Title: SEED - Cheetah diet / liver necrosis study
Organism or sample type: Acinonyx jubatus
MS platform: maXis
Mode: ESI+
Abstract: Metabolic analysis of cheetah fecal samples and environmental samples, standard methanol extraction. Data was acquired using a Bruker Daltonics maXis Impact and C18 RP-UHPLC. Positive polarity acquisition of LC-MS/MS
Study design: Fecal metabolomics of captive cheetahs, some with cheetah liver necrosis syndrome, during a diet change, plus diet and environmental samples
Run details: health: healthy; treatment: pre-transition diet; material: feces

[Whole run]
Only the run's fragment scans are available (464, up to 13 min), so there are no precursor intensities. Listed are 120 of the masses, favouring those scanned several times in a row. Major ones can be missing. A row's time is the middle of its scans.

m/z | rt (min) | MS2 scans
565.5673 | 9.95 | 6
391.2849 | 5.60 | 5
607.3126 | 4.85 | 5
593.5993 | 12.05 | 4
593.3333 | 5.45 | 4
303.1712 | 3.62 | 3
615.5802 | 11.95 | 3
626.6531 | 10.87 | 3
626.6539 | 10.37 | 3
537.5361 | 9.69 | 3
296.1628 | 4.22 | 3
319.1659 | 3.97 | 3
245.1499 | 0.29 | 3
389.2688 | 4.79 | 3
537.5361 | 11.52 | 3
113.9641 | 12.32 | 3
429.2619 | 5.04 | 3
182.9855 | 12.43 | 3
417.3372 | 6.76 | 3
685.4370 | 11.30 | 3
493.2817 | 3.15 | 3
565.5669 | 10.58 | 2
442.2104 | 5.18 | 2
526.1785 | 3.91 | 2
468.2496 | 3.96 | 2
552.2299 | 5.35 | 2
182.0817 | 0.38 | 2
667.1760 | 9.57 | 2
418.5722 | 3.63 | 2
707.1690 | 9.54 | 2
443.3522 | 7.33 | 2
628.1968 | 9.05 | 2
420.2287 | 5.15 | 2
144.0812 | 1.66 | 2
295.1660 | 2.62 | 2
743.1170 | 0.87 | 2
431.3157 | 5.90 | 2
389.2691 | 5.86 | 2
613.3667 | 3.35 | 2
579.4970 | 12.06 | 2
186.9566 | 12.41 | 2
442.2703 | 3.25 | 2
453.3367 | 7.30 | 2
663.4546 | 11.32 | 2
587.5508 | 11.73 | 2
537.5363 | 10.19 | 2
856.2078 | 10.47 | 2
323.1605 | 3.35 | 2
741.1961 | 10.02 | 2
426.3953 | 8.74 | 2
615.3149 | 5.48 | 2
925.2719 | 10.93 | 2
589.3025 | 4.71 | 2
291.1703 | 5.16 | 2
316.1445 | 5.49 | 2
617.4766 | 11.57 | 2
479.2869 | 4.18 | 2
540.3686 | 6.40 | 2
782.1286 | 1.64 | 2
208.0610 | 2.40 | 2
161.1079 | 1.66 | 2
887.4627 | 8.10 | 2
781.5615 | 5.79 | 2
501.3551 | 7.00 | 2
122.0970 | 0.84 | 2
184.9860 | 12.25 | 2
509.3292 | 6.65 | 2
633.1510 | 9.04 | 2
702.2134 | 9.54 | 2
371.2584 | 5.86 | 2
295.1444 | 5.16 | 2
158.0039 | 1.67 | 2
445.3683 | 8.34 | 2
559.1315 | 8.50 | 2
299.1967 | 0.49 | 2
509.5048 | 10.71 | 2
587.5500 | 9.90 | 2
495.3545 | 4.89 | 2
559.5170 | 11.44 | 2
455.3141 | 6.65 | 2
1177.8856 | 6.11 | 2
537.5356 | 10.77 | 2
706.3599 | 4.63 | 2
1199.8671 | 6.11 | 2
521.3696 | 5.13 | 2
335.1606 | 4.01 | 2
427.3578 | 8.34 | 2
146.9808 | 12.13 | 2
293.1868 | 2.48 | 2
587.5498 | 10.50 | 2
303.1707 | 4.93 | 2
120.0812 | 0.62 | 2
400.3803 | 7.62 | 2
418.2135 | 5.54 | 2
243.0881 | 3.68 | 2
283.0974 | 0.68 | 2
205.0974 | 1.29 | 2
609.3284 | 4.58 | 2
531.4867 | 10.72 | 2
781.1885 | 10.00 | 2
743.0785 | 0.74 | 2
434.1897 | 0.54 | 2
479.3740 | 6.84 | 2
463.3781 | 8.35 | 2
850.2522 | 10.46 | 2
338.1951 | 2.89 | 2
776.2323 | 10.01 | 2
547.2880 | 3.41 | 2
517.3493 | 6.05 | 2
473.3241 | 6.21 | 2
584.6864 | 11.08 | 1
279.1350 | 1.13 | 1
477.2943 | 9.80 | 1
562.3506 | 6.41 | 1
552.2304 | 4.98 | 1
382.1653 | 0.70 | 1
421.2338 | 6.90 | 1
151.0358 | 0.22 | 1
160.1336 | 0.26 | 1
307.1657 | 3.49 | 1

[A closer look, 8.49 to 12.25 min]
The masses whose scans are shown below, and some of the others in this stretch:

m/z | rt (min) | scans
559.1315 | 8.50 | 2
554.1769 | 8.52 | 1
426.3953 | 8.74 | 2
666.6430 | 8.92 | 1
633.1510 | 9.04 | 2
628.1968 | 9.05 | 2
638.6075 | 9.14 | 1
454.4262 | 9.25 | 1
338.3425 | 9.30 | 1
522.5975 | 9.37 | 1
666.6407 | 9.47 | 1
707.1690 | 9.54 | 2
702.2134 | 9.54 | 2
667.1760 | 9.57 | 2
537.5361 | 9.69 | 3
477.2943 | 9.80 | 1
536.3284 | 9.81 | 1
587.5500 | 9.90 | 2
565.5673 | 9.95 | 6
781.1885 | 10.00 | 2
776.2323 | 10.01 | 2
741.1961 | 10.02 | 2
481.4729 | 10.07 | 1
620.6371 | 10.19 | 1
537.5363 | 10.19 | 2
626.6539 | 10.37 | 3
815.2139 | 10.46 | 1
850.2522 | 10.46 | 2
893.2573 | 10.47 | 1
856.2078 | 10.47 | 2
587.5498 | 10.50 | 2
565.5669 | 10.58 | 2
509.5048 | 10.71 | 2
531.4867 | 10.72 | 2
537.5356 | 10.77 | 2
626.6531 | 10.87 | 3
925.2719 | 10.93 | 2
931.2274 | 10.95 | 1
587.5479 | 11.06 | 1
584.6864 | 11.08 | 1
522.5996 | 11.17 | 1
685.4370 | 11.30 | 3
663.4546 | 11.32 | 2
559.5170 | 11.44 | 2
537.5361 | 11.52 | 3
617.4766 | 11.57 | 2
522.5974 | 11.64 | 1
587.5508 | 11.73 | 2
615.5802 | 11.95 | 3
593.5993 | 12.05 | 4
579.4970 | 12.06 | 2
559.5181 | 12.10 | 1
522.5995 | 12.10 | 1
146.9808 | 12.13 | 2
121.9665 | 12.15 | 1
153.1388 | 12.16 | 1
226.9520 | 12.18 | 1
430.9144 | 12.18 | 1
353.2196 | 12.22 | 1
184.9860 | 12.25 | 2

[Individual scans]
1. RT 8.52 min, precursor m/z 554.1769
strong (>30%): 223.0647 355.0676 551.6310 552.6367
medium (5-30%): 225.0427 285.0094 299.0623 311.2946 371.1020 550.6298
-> Reads as siloxane background ion.

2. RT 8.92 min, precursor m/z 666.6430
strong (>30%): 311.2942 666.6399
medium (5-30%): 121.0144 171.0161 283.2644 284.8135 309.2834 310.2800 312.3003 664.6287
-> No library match. Formula candidates: C42H84NO4+, score 0.39.

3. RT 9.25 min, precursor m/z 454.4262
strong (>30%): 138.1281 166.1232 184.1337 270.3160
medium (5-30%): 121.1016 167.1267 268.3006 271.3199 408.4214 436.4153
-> Peaks explained: 270.3160 C18H40N+, 166.1232 C10H16NO+. [M+H]+ of C28H55NO3; a weak lead is 10-(octadecylamino)-10-oxodecanoic acid, CCCCCCCCCCCCCCCCCCNC(=O)CCCCCCCCC(=O)O or something close to it. Class: Fatty Acyls.

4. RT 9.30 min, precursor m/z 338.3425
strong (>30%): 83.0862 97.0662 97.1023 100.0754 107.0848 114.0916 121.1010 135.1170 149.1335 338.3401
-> Ion C22H44NO+, likely [M+H]+ of C22H43NO; structure open. Class: Fatty Acyls.

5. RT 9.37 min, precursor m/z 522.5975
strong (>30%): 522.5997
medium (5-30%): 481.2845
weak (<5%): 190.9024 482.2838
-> Ion formula probably C36H76N+. This scan alone may not settle the call.

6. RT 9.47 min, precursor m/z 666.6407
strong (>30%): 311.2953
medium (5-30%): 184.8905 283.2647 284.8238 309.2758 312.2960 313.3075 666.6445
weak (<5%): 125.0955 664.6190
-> Reads as siloxane background ion. This scan alone may not settle the call.

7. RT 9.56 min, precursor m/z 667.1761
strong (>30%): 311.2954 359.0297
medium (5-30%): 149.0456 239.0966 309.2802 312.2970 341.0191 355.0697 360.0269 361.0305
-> Reads as siloxane background ion.

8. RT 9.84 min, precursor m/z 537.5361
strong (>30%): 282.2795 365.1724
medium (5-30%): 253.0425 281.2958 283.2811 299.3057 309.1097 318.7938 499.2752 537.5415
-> Fragments: 299.3057 C18H39N2O+, 282.2795 C18H36NO+, 281.2958 C18H37N2+. Likely N-[2-(hexadecanoylamino)ethyl]hexadecanamide, CCCCCCCCCCCCCCCC(=O)NCCNC(=O)CCCCCCCCCCCCCCC or a close isomer (C34H68N2O2, [M+H]+).

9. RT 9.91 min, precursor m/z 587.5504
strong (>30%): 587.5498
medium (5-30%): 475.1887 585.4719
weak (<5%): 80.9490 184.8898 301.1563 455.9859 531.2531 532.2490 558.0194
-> The ion is C36H72N2NaO2+. This ion alone may not settle the call.

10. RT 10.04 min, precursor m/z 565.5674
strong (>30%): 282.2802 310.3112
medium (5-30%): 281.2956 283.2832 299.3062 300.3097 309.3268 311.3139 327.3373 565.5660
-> Likely N-[2-(hexadecanoylamino)ethyl]octadecanamide, CCCCCCCCCCCCCCCCCC(=O)NCCNC(=O)CCCCCCCCCCCCCCC or a close isomer (C36H72N2O2, [M+H]+).

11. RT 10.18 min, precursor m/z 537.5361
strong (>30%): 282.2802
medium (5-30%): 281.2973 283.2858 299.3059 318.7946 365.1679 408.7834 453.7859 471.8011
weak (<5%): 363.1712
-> Fragments: 299.3059 C18H39N2O+, 282.2802 C18H36NO+, 281.2973 C18H37N2+. [M+H]+ of C34H68N2O2; a weak lead is N-[2-(hexadecanoylamino)ethyl]hexadecanamide, CCCCCCCCCCCCCCCC(=O)NCCNC(=O)CCCCCCCCCCCCCCC or something close to it. Class: Fatty Acyls.

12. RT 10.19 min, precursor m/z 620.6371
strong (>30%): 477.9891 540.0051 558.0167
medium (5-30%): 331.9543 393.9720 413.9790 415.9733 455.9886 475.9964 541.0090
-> Reads as inorganic or metal-containing ion.

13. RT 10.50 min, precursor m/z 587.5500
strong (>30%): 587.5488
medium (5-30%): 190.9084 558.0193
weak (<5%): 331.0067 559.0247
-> Reads as inorganic or metal-containing ion. This scan alone may not settle the call.

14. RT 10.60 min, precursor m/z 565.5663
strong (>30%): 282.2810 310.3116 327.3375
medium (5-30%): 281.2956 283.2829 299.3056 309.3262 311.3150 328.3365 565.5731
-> Fragment formulas: 310.3116 C20H40NO+, 282.2810 C18H36NO+. Likely N-[2-(hexadecanoylamino)ethyl]octadecanamide, CCCCCCCCCCCCCCCCCC(=O)NCCNC(=O)CCCCCCCCCCCCCCC or a close isomer (C36H72N2O2, [M+H]+).

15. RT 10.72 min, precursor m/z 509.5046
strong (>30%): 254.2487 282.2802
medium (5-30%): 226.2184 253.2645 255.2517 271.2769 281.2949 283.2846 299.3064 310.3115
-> [M+H]+ of C32H64N2O2; a weak lead is N-[2-(tetradecanoylamino)ethyl]hexadecanamide, CCCCCCCCCCCCCCCC(=O)NCCNC(=O)CCCCCCCCCCCCC or something close to it. Class: Fatty Acyls.

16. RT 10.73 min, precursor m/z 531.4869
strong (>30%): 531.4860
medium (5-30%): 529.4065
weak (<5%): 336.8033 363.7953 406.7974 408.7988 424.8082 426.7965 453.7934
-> Elutes with scan 15, and together they fit one molecule, C32H64N2O2, as [M+H]+ there and [M+Na]+ here. That would make the ion C32H64N2NaO2+.

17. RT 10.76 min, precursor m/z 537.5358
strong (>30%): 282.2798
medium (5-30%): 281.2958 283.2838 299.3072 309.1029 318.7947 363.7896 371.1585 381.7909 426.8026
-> Assigned ions: 299.3072 C18H39N2O+, 282.2798 C18H36NO+, 281.2958 C18H37N2+. [M+H]+ of C34H68N2O2; a weak lead is N-[2-(hexadecanoylamino)ethyl]hexadecanamide, CCCCCCCCCCCCCCCC(=O)NCCNC(=O)CCCCCCCCCCCCCCC or something close to it. Class: Fatty Acyls.

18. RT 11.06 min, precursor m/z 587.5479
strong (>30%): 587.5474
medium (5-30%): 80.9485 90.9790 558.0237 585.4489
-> Reads as inorganic or metal-containing ion. This scan alone may not settle the call.

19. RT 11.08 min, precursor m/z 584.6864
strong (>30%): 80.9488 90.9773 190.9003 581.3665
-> Reads as inorganic or metal-containing ion.

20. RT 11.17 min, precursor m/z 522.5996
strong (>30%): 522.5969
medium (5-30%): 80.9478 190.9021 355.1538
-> Ion formula probably C36H76N+.

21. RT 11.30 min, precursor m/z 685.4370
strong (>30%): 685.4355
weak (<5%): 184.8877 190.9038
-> Reads as siloxane background ion. This scan alone may not settle the call.

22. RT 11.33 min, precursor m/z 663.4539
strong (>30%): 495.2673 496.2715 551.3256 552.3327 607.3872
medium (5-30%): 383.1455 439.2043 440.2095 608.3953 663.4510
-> Fragment formulas: 495.2673 C30H40O4P+, 439.2043 C26H32O4P+. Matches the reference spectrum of Tris(2,4-di-tert-butylphenyl)phosphate. Formula C42H63O4P, ion [M+H]+, structure c1(C(C)(C)C)cc(C(C)(C)C)ccc1OP(=O)(Oc1ccc(C(C)(C)C)cc1C(C)(C)C)Oc1ccc(C(C)(C)C)cc1C(C)(C)C. Compound class: Organic acids and derivatives > Organic phosphoric acids and derivatives.

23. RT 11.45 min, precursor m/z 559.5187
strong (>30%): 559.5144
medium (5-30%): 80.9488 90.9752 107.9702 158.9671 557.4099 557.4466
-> Reads as inorganic or metal-containing ion. This scan alone may not settle the call.

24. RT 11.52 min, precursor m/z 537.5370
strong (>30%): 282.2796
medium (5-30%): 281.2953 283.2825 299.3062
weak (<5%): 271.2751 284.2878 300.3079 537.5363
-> Peaks explained: 299.3062 C18H39N2O+, 282.2796 C18H36NO+. [M+H]+ of C34H68N2O2; a weak lead is N-[2-(hexadecanoylamino)ethyl]hexadecanamide, CCCCCCCCCCCCCCCC(=O)NCCNC(=O)CCCCCCCCCCCCCCC or something close to it. Class: Fatty Acyls.

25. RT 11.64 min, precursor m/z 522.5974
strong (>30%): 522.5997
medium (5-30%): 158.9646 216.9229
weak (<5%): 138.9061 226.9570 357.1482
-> Ion formula probably C36H76N+.

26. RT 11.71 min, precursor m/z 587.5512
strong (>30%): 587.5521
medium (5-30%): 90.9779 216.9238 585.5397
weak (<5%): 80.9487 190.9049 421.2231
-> Reads as inorganic or metal-containing ion.

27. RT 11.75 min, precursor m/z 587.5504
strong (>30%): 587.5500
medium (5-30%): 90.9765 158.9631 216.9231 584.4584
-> Reads as inorganic or metal-containing ion.

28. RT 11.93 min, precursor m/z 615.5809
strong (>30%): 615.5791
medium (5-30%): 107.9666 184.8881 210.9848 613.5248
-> Reads as inorganic or metal-containing ion.

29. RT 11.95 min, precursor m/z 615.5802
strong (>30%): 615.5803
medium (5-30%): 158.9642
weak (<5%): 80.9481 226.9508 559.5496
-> The ion is C38H76N2NaO2+. This ion alone may not settle the call.

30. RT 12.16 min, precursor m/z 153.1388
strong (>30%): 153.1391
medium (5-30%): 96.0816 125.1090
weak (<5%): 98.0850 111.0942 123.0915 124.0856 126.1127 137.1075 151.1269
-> The ion is C9H17N2+. This scan alone may not settle the call.

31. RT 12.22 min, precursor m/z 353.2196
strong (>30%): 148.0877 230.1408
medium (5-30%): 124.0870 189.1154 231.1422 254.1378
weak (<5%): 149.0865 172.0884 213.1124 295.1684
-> Reads as magnesium adduct ion (MgC13H35N3O4S+). This scan alone may not settle the call.

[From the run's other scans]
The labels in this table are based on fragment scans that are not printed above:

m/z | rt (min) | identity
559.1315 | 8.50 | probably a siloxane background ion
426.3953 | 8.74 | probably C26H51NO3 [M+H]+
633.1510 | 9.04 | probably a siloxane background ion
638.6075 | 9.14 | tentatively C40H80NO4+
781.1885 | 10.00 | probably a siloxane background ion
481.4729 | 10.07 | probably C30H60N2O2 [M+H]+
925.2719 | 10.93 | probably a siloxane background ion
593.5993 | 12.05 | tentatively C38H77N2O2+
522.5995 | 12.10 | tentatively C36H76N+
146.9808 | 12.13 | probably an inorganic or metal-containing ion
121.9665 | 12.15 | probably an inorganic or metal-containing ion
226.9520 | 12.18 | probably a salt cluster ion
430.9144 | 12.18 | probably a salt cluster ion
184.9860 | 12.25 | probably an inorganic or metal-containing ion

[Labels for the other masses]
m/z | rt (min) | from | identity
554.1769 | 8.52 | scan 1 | probably a siloxane background ion
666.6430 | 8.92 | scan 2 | unassigned
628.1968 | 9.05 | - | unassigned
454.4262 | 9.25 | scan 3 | tentatively 10-(octadecylamino)-10-oxodecanoic acid or an isomer, C28H55NO3 [M+H]+, usually a lab contaminant
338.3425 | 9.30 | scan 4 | probably C22H43NO [M+H]+
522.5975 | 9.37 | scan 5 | tentatively C36H76N+
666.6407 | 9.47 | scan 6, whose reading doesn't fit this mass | unassigned
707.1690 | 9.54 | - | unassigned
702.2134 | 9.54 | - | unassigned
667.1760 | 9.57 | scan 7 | probably a siloxane background ion
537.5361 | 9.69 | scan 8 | likely N-[2-(hexadecanoylamino)ethyl]hexadecanamide or an isomer, C34H68N2O2 [M+H]+, usually a lab contaminant
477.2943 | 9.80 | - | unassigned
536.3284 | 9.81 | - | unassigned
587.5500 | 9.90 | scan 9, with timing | probably [M+Na]+ of the molecule that gives 565.5673 (likely N-[2-(hexadecanoylamino)ethyl]octadecanamide or an isomer), usually a lab contaminant
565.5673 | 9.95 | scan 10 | likely N-[2-(hexadecanoylamino)ethyl]octadecanamide or an isomer, C36H72N2O2 [M+H]+, usually a lab contaminant
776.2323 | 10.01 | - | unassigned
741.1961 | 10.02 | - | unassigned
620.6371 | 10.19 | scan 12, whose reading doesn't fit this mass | unassigned
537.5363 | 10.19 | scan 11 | tentatively N-[2-(hexadecanoylamino)ethyl]hexadecanamide or an isomer, C34H68N2O2 [M+H]+, usually a lab contaminant
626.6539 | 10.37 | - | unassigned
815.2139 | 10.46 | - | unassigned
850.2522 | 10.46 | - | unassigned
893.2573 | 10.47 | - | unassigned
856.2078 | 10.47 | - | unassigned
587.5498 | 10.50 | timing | probably [M+Na]+ of the molecule that gives 565.5669 (likely N-[2-(hexadecanoylamino)ethyl]octadecanamide or an isomer), usually a lab contaminant
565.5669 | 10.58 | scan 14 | likely N-[2-(hexadecanoylamino)ethyl]octadecanamide or an isomer, C36H72N2O2 [M+H]+, usually a lab contaminant
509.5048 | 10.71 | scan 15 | tentatively N-[2-(tetradecanoylamino)ethyl]hexadecanamide or an isomer, C32H64N2O2 [M+H]+, usually a lab contaminant
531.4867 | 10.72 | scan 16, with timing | probably [M+Na]+ of the molecule that gives 509.5048 (C32H64N2O2), usually a lab contaminant
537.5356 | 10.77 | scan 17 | tentatively N-[2-(hexadecanoylamino)ethyl]hexadecanamide or an isomer, C34H68N2O2 [M+H]+, usually a lab contaminant
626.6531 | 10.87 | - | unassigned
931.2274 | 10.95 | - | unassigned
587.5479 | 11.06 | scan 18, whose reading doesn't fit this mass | unassigned
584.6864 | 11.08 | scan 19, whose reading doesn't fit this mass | unassigned
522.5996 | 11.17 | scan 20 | tentatively C36H76N+
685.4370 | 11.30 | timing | probably [M+Na]+ of the molecule that gives 663.4546 (putatively Tris(2,4-di-tert-butylphenyl)phosphate), usually a lab contaminant
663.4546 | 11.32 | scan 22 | putatively Tris(2,4-di-tert-butylphenyl)phosphate, C42H63O4P [M+H]+, usually a lab contaminant
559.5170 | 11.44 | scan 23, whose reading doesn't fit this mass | unassigned
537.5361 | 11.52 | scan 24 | tentatively N-[2-(hexadecanoylamino)ethyl]hexadecanamide or an isomer, C34H68N2O2 [M+H]+, usually a lab contaminant
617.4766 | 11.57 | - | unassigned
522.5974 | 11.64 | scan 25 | tentatively C36H76N+
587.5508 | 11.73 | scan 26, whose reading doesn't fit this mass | unassigned
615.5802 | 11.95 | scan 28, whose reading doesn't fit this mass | unassigned
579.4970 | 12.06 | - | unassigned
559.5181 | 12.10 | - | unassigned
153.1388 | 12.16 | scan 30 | probably C9H17N2+
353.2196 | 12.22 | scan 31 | probably a magnesium adduct ion

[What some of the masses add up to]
- At 9.95 min, 2 masses probably come from one molecule, likely N-[2-(hexadecanoylamino)ethyl]octadecanamide or an isomer (C36H72N2O2), usually a lab contaminant: 565.5673 [M+H]+ and 587.5500 [M+Na]+.
- At 10.58 min, 2 masses probably come from one molecule, likely N-[2-(hexadecanoylamino)ethyl]octadecanamide or an isomer (C36H72N2O2), usually a lab contaminant: 565.5669 [M+H]+ and 587.5498 [M+Na]+.
- At 10.71 min, 2 masses probably come from one molecule, tentatively N-[2-(tetradecanoylamino)ethyl]hexadecanamide or an isomer (C32H64N2O2), usually a lab contaminant: 509.5048 [M+H]+ and 531.4867 [M+Na]+.
- At 11.32 min, 2 masses probably come from one molecule, putatively Tris(2,4-di-tert-butylphenyl)phosphate (C42H63O4P), usually a lab contaminant: 663.4546 [M+H]+ and 685.4370 [M+Na]+.